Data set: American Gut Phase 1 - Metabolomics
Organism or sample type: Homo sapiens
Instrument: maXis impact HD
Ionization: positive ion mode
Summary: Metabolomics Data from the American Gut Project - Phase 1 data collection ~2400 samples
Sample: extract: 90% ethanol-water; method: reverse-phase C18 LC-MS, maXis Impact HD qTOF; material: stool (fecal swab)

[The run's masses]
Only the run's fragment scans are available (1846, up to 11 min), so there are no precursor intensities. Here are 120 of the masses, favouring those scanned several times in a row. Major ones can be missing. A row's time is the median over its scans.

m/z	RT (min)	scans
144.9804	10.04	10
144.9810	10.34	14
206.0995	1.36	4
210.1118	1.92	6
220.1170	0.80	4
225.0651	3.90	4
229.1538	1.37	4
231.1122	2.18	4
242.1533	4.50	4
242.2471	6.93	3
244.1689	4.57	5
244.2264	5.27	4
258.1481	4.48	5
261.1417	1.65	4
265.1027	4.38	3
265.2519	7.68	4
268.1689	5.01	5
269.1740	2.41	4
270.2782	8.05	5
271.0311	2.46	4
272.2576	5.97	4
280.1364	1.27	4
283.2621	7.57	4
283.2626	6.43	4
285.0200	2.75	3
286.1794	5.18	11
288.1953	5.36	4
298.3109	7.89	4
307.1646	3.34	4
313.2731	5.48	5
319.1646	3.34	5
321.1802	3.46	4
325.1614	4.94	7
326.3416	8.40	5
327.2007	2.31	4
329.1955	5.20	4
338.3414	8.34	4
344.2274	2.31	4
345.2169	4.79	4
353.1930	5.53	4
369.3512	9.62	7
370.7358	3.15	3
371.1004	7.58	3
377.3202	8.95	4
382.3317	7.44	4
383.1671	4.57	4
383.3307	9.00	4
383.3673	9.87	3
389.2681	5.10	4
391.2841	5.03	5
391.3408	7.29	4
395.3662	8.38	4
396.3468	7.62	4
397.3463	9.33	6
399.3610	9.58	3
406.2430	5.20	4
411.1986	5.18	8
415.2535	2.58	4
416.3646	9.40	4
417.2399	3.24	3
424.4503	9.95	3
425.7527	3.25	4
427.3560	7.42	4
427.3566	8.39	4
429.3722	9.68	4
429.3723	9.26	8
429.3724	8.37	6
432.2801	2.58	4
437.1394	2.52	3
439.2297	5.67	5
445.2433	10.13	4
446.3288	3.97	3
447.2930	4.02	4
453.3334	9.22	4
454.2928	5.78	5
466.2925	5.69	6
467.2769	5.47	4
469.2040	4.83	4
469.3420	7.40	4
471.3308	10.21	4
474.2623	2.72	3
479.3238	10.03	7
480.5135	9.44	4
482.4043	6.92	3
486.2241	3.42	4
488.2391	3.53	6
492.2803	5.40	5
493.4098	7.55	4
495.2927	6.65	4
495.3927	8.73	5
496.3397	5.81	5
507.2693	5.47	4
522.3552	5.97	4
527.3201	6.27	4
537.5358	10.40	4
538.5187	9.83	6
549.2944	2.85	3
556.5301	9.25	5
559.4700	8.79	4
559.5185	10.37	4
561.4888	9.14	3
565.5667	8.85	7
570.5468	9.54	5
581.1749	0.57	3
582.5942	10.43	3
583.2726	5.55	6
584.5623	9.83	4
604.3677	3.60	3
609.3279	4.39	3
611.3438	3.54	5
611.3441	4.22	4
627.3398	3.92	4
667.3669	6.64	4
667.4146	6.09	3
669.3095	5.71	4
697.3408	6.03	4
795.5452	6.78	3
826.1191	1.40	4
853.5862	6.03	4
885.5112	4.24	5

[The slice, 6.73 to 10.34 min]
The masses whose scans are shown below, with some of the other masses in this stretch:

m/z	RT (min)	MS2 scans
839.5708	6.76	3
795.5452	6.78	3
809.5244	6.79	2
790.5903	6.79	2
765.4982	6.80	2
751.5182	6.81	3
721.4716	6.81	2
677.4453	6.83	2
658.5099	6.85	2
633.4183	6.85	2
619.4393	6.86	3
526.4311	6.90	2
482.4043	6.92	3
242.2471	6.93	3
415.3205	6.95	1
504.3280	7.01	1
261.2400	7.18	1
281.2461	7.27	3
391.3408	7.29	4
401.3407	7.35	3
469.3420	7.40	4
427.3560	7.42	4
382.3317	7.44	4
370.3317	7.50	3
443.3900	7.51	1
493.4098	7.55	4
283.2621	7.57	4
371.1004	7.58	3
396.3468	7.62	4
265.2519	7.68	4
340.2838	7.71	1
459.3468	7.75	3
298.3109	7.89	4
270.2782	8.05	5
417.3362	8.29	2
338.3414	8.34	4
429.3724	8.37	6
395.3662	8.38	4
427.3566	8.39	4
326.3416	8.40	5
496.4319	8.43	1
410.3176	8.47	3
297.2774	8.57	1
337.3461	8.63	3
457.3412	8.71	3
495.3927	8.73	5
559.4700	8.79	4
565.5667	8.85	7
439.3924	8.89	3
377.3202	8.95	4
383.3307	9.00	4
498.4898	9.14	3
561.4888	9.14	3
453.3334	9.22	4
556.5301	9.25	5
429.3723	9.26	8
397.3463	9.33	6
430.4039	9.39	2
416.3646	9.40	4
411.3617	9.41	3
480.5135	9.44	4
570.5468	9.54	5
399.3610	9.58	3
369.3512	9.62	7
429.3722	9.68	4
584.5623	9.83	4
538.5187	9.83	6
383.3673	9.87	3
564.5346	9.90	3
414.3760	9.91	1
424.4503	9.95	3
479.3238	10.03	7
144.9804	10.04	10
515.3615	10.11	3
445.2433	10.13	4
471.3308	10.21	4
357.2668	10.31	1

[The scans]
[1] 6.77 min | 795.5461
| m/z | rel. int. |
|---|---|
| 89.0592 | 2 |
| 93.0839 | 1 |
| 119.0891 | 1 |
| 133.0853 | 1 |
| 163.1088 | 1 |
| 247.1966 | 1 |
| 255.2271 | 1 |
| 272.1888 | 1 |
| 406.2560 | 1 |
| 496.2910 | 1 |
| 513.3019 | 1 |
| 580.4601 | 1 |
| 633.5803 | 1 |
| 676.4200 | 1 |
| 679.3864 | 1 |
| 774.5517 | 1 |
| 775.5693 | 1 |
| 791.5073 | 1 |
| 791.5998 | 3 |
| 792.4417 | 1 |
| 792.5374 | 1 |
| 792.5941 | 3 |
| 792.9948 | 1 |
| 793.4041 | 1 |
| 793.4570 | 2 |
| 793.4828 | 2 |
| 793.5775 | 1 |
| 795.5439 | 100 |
Best ion formula, uncertain: C39H80NaO14+. Another ion of the same compound would help confirm this.

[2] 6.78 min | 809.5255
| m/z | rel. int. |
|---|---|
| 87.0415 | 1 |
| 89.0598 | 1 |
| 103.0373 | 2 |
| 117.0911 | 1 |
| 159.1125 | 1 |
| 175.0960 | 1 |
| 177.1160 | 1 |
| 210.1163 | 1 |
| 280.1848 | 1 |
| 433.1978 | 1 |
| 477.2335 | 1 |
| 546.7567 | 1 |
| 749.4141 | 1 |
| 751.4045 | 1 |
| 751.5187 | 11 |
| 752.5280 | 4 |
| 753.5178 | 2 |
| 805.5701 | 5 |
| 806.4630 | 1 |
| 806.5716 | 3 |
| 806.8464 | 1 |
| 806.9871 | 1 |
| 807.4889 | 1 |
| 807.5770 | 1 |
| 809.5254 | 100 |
By mass alone: 117.0911 C6H13O2+, 89.0598 C4H9O2+. No confident formula. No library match.

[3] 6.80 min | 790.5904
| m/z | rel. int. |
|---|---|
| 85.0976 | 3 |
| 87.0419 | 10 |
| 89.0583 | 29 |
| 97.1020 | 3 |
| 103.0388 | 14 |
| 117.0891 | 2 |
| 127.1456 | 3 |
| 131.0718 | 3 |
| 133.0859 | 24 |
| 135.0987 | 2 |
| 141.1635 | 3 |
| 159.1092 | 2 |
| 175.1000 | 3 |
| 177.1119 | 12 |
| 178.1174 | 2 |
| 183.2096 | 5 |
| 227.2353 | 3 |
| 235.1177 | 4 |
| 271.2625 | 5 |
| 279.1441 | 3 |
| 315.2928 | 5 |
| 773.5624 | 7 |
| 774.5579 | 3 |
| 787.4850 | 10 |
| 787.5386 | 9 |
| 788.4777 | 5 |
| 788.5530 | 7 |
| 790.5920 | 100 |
Mass differences fit NH3 to 773.5624. By mass alone: 141.1635 C10H21+, 133.0859 C6H13O3+, 103.0388 C4H7O3+, 89.0583 C4H9O2+. Commonly read as 133.0859 (polyethylene glycol unit), 89.0583 (polyethylene glycol unit), though other structures fit. No confident formula. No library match.

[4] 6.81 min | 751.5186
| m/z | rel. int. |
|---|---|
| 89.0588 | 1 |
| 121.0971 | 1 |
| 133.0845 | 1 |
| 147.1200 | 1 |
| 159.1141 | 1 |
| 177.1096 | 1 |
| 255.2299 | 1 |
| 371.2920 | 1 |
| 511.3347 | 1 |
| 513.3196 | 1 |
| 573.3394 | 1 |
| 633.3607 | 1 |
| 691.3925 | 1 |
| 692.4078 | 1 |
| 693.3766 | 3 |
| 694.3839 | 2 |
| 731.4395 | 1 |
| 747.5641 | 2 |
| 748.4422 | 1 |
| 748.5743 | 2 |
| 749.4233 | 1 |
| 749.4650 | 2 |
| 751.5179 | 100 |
Best ion formula, uncertain: C37H76NaO13+. Another ion of the same compound would help confirm this.

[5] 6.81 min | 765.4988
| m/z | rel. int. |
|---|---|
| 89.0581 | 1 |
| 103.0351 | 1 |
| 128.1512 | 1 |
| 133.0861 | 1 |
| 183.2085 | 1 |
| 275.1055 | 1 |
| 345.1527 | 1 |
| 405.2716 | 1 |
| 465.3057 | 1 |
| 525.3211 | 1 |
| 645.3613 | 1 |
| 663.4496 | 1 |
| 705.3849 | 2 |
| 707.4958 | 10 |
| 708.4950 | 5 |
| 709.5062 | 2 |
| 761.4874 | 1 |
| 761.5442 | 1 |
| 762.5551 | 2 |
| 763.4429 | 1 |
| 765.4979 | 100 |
By mass alone: 133.0861 C6H13O3+, 89.0581 C4H9O2+. No confident formula. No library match.

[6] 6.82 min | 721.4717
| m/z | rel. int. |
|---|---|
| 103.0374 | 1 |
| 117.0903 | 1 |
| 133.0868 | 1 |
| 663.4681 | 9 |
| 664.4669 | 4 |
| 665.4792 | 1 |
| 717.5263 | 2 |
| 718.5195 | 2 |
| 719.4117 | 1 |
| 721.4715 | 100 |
[M+Na]+ of C35H70O13; a weak lead is CCCCCCCCCCCCCOCCOCCOCCOCCOCCOCCOCCOCCOCCOCCOCC(=O)O or something close to it.
Peaks: 721.4715 precursor | 663.4681 C35H67O11+ | 117.0903 C6H13O2+ | 103.0374 C4H7O3+

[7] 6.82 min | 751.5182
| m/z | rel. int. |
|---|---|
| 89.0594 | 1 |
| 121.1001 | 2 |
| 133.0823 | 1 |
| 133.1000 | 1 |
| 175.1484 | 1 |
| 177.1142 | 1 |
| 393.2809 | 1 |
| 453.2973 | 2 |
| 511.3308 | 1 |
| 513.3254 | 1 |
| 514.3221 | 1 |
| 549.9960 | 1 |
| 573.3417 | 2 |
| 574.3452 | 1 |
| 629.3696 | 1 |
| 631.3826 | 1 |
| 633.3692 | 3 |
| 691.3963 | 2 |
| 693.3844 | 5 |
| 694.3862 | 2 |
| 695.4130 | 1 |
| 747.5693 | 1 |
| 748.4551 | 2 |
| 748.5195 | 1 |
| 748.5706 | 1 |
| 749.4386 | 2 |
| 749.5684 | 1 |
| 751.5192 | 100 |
Best ion formula, uncertain: C37H76NaO13+. Another ion of the same compound would help confirm this.

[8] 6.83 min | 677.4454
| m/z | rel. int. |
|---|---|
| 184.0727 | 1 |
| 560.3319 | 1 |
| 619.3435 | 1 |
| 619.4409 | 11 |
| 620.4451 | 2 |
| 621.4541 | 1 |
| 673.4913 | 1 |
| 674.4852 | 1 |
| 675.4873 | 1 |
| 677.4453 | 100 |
Best ion formula, uncertain: C33H66NaO12+. Another ion of the same compound would help confirm this.
Peaks: 677.4453 precursor | 619.4409 C33H63O10+

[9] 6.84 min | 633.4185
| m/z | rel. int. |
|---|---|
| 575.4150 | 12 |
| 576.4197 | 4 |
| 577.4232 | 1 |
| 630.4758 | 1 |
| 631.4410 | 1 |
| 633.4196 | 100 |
[M+Na]+ of C31H62O11; probably CCCCCCCCCCCCCOCCOCCOCCOCCOCCOCCOCCOCCOCC(=O)O or a near isomer.
Peaks: 633.4196 precursor | 575.4150 C31H59O9+

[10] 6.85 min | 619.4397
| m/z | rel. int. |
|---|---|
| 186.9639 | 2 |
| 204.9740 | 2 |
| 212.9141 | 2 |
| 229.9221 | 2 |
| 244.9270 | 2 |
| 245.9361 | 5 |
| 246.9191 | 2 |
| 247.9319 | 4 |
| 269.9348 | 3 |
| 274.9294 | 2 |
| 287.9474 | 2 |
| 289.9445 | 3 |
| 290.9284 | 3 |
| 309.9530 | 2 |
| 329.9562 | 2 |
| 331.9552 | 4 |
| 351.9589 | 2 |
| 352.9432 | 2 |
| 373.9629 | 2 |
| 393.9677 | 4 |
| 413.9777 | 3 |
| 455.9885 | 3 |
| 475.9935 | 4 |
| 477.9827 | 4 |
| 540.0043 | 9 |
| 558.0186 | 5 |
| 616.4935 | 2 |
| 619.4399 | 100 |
Best ion formula, uncertain: C31H64NaO10+. Another ion of the same compound would help confirm this.

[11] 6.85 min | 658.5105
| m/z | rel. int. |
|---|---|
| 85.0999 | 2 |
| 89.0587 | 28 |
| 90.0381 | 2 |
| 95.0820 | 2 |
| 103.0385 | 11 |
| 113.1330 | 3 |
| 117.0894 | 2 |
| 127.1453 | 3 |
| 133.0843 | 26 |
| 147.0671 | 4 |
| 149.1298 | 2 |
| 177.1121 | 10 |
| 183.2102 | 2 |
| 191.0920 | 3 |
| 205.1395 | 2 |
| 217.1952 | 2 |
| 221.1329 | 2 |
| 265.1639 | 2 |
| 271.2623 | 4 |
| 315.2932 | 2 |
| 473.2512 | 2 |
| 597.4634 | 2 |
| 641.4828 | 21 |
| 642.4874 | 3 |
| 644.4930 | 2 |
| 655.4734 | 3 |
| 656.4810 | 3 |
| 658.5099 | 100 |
[M+NH4]+ of C33H68O11; a weak lead is C13-Alcohol-10-ethoxylate, CCCCCCCCCCCCCOCCOCCOCCOCCOCCOCCOCCOCCOCCOCCO or something close to it.
Peaks: 658.5099 precursor | 641.4828 C33H69O11+ (loss of NH3) | 271.2623 C17H35O2+ | 265.1639 C12H25O6+ | 217.1952 C16H25+ | 191.0920 C11H13NO2+• | 183.2102 C13H27+ | 177.1121 C8H17O4+ | 133.0843 C6H13O3+ | 117.0894 C6H13O2+ | 103.0385 C4H7O3+ | 89.0587 C4H9O2+ | 85.0999 C6H13+
Candidates for C33H68O11 [M+NH4]+, with the chance of each: C13-Alcohol-10-ethoxylate, CCCCCCCCCCCCCOCCOCCOCCOCCOCCOCCOCCOCCOCCOCCO: 0.40 | CC(C)CCCCCCCCCCOCCOCCOCCOCCOCCOCCOCCOCCOCCOCCO: 0.07 | not listed: 0.53

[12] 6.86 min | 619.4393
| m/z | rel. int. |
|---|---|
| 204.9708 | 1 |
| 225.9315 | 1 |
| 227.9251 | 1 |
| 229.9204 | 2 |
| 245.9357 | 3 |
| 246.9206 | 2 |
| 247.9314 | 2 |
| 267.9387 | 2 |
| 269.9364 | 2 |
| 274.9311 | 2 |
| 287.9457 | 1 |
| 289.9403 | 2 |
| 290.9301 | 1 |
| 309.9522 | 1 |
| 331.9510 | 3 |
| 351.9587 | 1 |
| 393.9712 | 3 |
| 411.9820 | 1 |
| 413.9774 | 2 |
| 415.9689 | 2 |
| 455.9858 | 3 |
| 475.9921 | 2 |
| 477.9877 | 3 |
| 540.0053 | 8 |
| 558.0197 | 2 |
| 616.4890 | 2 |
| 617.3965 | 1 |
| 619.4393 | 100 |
Best ion formula, uncertain: C31H64NaO10+. Another ion of the same compound would help confirm this.

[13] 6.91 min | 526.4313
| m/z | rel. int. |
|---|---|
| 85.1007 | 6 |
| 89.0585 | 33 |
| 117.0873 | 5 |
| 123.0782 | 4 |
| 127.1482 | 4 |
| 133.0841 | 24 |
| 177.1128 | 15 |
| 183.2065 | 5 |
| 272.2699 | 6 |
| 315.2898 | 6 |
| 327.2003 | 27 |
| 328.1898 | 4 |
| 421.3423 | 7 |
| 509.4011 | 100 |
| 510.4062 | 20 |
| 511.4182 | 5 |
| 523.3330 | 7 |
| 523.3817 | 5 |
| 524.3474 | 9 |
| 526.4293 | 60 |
Best ion formula, uncertain: C27H60NO8+. Another ion of the same compound would help confirm this.
Peaks: 526.4293 precursor | 509.4011 C27H57O8+ (loss of NH3) | 327.2003 C14H31O8+ (loss of C13H29N) | 127.1482 C9H19+ | 85.1007 C6H13+

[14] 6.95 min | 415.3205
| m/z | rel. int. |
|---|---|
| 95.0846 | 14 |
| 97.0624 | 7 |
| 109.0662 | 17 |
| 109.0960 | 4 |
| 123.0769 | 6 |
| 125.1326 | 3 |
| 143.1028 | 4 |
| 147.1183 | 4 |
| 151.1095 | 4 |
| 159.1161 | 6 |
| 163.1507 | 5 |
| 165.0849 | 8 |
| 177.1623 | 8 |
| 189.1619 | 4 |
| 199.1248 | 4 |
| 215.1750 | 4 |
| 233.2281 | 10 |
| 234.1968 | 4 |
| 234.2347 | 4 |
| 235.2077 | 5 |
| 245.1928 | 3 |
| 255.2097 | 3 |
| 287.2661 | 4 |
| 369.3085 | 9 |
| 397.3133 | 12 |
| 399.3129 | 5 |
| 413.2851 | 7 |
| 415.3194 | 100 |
By mass alone: 159.1161 C12H15+, 125.1326 C9H17+, 95.0846 C7H11+. No confident formula. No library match.

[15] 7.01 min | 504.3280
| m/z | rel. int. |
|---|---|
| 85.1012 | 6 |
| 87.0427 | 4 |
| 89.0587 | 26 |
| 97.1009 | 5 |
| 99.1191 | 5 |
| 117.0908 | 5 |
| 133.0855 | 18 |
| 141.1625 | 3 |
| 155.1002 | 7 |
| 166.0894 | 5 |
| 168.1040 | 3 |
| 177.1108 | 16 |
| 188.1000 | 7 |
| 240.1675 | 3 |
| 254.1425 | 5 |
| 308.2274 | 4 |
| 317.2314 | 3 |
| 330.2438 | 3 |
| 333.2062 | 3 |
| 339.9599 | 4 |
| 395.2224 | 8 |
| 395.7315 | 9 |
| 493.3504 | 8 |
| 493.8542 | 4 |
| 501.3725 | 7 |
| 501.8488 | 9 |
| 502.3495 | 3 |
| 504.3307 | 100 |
By mass alone: 141.1625 C10H21+, 133.0855 C6H13O3+, 117.0908 C6H13O2+, 97.1009 C7H13+, 89.0587 C4H9O2+, 87.0427 C4H7O2+, 85.1012 C6H13+. Commonly read as 133.0855 (polyethylene glycol unit), 89.0587 (polyethylene glycol unit), though other structures fit. No confident formula. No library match.

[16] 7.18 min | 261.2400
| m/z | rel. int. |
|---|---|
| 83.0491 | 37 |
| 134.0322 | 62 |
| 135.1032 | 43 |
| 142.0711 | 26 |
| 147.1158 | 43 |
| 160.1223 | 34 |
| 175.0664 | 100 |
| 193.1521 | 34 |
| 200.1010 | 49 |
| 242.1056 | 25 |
No confident formula. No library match.

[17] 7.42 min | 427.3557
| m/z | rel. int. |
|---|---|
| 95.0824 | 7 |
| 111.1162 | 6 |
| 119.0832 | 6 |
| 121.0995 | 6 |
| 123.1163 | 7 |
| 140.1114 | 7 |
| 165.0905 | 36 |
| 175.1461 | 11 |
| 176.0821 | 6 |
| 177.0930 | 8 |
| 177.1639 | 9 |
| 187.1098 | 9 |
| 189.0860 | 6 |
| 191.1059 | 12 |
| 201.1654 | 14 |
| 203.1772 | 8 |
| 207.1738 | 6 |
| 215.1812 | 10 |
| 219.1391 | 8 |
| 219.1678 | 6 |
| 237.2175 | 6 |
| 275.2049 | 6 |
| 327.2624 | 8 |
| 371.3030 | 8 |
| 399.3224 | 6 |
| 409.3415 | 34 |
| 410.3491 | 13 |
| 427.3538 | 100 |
Composition C29H47O2+; not identified further.
Peaks: 427.3538 precursor | 409.3415 C29H45O+ (loss of H2O) | 399.3224 C27H43O2+ (loss of C2H4) | 207.1738 C14H23O+ | 203.1772 C15H23+ | 191.1059 C12H15O2+ | 187.1098 C13H15O+ | 177.1639 C13H21+ | 176.0821 C11H12O2+• | 175.1461 C13H19+ | 165.0905 C10H13O2+ | 123.1163 C9H15+ | 121.0995 C9H13+ | 111.1162 C8H15+

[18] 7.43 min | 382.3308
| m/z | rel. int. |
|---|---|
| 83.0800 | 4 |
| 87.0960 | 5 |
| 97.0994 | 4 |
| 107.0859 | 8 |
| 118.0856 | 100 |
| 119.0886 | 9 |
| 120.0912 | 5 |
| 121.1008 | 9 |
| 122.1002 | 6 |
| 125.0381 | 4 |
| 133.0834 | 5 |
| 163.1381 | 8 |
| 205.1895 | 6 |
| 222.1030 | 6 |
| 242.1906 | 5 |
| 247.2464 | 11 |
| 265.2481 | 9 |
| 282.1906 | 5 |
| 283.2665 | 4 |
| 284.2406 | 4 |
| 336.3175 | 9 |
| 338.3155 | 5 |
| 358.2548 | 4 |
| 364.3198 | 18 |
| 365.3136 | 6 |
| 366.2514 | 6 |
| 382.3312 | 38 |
Likely formula C23H43NO3 ([M+H]+, ion C23H44NO3+).
Peaks: 382.3312 precursor | 364.3198 C23H42NO2+ (loss of H2O) | 121.1008 C9H13+ | 118.0856 C5H12NO2+ | 107.0859 C8H11+

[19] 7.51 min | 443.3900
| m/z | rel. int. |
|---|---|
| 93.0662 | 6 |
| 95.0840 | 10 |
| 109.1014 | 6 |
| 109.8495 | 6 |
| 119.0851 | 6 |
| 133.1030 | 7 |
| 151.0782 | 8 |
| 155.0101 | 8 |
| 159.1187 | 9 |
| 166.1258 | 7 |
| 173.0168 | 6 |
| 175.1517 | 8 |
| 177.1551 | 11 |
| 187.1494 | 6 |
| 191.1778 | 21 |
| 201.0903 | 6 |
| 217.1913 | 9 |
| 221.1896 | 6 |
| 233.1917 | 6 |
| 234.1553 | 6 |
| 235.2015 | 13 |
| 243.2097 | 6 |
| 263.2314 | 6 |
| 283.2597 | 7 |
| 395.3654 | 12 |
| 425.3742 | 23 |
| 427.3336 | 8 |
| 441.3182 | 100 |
By mass alone: 119.0851 C9H11+, 109.1014 C8H13+. No confident formula. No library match.

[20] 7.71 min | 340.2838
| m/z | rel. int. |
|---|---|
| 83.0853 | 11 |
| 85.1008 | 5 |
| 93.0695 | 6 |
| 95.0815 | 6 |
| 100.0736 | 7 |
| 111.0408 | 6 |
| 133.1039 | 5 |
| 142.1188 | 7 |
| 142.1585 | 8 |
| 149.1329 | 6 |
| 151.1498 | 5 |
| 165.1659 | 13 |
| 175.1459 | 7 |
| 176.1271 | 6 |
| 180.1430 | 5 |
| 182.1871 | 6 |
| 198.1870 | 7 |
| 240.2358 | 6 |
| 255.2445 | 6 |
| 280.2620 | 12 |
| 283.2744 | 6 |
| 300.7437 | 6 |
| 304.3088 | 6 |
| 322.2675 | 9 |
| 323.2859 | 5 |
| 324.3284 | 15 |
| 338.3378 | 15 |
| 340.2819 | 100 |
Composition C20H38NO3+; not identified further.

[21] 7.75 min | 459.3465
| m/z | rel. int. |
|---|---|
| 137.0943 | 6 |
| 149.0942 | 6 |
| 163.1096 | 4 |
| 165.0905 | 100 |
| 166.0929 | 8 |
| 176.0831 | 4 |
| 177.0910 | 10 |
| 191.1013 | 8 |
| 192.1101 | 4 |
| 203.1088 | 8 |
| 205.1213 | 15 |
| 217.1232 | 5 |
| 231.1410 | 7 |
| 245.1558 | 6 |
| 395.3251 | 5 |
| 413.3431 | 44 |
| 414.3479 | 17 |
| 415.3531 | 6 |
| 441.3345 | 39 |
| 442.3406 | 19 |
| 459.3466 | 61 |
Composition C29H47O4+; not identified further.
Peaks: 441.3345 C29H45O3+ (loss of H2O) | 205.1213 C13H17O2+ | 177.0910 C11H13O2+ | 165.0905 C10H13O2+ | 149.0942 C10H13O+ | 137.0943 C9H13O+
Candidates for C29H46O4 [M+H]+, with the chance of each: CC(=CCCC(C)CCCC(C)CCCC1(C)CCc2c(C)c(O)c(C)c(C)c2O1)C(=O)O (in silico): 0.14 | Cc1c(C)c2c(c(C=O)c1O)CCC(C)(C(=O)CCC(C)CCCC(C)CCCC(C)C)O2: 0.10 | not listed: 0.76

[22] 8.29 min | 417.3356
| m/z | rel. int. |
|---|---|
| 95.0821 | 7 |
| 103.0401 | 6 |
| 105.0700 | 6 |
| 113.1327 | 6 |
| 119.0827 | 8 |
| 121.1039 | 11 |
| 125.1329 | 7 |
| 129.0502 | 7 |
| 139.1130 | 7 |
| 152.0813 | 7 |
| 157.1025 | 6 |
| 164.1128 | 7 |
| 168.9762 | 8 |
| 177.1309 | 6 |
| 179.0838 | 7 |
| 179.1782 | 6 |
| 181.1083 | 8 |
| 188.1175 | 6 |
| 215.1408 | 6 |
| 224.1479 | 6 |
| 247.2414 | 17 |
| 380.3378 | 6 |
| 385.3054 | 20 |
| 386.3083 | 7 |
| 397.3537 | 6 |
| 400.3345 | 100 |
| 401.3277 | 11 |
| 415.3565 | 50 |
Composition C27H45O3+; not identified further.

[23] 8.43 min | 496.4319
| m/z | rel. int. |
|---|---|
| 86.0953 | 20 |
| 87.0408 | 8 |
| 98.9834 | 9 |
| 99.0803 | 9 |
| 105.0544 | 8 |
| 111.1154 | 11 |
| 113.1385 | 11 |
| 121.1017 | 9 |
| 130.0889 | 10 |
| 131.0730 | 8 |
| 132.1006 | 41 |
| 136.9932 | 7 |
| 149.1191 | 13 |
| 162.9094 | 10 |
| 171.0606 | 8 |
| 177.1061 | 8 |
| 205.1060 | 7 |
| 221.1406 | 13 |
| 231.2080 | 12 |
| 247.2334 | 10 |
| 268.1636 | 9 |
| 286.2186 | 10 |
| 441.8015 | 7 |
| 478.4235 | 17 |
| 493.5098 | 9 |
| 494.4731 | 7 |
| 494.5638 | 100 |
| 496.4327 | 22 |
By mass alone: 111.1154 C8H15+, 105.0544 C4H9O3+, 99.0803 C6H11O+, 86.0953 C5H12N+. Commonly read as 86.0953 (leucine or isoleucine immonium), though other structures fit. No confident formula. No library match.

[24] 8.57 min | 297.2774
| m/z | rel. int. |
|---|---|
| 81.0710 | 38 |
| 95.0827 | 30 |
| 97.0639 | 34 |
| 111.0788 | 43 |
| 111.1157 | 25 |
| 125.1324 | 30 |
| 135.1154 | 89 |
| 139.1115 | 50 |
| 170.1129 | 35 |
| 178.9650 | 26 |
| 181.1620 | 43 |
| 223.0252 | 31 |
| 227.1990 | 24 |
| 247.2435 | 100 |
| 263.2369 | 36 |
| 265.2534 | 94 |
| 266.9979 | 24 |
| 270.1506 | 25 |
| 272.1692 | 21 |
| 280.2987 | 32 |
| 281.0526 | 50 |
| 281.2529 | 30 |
Composition C19H37O2+; not identified further.

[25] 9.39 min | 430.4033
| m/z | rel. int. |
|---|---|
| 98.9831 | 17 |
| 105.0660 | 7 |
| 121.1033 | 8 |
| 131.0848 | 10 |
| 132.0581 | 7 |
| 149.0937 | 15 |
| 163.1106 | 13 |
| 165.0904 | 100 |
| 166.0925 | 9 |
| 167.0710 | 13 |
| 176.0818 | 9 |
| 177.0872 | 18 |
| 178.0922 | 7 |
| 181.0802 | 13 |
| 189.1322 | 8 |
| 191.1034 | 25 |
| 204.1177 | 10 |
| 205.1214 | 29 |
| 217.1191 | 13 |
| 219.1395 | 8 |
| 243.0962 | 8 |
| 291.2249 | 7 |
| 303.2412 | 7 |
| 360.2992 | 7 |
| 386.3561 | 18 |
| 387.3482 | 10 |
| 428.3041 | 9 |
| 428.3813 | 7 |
Best ion formula, uncertain: C29H52NO+.

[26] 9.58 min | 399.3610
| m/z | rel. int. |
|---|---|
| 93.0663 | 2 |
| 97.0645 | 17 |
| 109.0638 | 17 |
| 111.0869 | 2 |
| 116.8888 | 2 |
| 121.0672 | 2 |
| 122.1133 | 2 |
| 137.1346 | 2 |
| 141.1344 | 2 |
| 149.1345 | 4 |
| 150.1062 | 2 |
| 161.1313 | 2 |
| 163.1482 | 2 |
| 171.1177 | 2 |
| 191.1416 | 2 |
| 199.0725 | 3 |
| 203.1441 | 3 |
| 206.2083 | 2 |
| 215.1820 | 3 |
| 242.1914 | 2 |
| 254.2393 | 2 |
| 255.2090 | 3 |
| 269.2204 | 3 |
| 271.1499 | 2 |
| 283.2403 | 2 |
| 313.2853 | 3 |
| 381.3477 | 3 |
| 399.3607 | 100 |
Composition C28H47O+; not identified further.
Peaks: 399.3607 precursor | 381.3477 C28H45+ (loss of H2O) | 313.2853 C23H37+ (loss of C5H10O) | 283.2403 C21H31+ (loss of C7H16O) | 255.2090 C19H27+ (loss of C9H20O) | 191.1416 C13H19O+ | 163.1482 C12H19+ | 161.1313 C12H17+ | 109.0638 C7H9O+ | 97.0645 C6H9O+
Candidates for C28H46O [M+H]+, with the chance of each: CCC(C)CCCC(C)C1CCC2C3CCC4=CC(=O)CCC4(C)C3CCC12C: 0.33 | CC(C)CCCC(C)C1CCC2C3C(C)CC4=CC(=O)CCC4(C)C3CCC12C: 0.07 | CCC(CCCC(C)C)C1CCC2C3CCC4=CC(=O)CCC4(C)C3CCC12C: 0.06 | campest-4-en-3-one, CC(C)C(C)CCC(C)C1CCC2C3CCC4=CC(=O)CCC4(C)C3CCC12C: 0.06 | not listed: 0.48

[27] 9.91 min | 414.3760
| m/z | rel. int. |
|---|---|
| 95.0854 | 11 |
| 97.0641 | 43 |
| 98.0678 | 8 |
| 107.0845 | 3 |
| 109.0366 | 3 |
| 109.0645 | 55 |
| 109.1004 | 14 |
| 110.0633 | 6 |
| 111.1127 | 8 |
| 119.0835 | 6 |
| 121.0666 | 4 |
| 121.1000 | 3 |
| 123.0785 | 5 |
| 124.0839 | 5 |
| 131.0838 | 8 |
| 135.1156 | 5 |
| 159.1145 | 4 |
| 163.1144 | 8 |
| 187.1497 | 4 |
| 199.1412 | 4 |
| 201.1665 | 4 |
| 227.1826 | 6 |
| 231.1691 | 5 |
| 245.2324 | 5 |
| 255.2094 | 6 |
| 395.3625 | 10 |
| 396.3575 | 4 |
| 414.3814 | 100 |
By mass alone: 135.1156 C10H15+, 121.1000 C9H13+, 109.1004 C8H13+, 109.0645 C7H9O+, 107.0845 C8H11+, 95.0854 C7H11+. Candidate ion formulas, none certain: C25H52NOS+ 0.12. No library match.

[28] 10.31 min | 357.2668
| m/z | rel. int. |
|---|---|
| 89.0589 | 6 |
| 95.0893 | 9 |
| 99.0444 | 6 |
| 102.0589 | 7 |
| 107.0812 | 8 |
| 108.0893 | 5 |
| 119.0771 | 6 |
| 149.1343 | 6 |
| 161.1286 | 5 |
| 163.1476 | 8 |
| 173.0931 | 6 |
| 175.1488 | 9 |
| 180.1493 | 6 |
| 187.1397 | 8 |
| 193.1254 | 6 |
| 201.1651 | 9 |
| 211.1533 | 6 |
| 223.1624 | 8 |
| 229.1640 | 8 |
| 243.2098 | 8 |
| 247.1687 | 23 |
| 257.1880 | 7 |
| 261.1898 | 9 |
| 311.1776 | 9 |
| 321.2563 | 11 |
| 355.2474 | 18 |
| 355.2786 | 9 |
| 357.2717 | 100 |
By mass alone: 163.1476 C12H19+, 99.0444 C5H7O2+, 89.0589 C4H9O2+. Commonly read as 89.0589 (polyethylene glycol unit), though other structures fit. No confident formula. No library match.

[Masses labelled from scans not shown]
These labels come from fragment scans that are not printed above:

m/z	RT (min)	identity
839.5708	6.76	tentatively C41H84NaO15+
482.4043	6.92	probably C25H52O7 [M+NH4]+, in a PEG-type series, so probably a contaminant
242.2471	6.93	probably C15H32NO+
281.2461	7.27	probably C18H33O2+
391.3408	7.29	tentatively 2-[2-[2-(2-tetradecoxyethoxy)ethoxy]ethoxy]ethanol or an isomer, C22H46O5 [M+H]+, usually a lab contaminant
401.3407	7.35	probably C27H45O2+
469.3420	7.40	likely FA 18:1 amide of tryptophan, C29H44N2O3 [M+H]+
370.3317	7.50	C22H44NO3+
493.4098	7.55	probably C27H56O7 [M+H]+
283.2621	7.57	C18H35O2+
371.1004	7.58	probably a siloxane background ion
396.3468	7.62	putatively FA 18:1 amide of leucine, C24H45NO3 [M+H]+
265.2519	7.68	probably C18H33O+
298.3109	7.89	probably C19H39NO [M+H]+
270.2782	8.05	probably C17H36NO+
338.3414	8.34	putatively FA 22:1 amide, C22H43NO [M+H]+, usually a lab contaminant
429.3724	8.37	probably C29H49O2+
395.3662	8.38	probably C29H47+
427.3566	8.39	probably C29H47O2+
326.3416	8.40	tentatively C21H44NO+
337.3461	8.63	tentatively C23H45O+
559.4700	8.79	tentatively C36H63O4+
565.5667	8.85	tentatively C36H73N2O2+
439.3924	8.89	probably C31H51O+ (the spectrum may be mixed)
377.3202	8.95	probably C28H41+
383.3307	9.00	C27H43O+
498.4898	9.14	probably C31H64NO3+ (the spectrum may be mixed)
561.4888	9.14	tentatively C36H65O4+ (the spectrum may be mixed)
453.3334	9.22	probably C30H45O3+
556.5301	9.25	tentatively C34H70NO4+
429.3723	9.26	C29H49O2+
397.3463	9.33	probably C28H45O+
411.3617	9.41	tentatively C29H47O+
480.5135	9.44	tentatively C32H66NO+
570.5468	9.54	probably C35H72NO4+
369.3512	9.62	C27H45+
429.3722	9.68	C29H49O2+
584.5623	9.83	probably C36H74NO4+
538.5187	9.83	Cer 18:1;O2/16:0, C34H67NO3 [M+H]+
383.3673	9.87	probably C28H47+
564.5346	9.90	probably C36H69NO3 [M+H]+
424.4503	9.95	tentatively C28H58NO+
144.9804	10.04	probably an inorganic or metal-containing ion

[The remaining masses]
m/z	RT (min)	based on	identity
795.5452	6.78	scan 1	tentatively C39H80NaO14+
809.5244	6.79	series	likely a PEG-type polymer or detergent, in a series with steps of C2H4O
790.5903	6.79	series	likely a PEG-type polymer or detergent, in a series with steps of C2H4O
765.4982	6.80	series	likely a PEG-type polymer or detergent, in a series with steps of C2H4O
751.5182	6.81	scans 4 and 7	tentatively C37H76NaO13+
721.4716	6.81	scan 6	tentatively CCCCCCCCCCCCCOCCOCCOCCOCCOCCOCCOCCOCCOCCOCCOCC(=O)O or an isomer, C35H70O13 [M+Na]+, usually a lab contaminant
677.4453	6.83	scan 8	tentatively C33H66NaO12+, in a PEG-type series, so probably a contaminant
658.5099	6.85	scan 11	tentatively C13-Alcohol-10-ethoxylate or an isomer, C33H68O11 [M+NH4]+, usually a lab contaminant
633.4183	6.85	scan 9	likely CCCCCCCCCCCCCOCCOCCOCCOCCOCCOCCOCCOCCOCC(=O)O or an isomer, C31H62O11 [M+Na]+, usually a lab contaminant
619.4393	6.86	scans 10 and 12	tentatively C31H64NaO10+
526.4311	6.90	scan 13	tentatively C27H60NO8+, in a PEG-type series, so probably a contaminant
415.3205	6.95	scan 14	unassigned
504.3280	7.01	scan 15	unassigned
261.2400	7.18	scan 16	unassigned
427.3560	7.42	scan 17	C29H47O2+
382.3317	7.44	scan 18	probably C23H43NO3 [M+H]+
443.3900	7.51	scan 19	unassigned
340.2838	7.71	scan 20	probably C20H38NO3+
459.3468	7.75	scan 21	C29H47O4+
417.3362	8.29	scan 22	probably C27H45O3+
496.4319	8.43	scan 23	unassigned
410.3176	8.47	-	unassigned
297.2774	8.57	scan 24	probably C19H37O2+
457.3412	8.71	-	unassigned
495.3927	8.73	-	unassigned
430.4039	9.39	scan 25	tentatively C29H52NO+
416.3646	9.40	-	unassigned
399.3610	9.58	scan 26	C28H47O+
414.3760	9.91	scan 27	unassigned
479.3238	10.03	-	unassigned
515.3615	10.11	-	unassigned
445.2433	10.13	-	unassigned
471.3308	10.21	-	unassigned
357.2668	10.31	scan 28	unassigned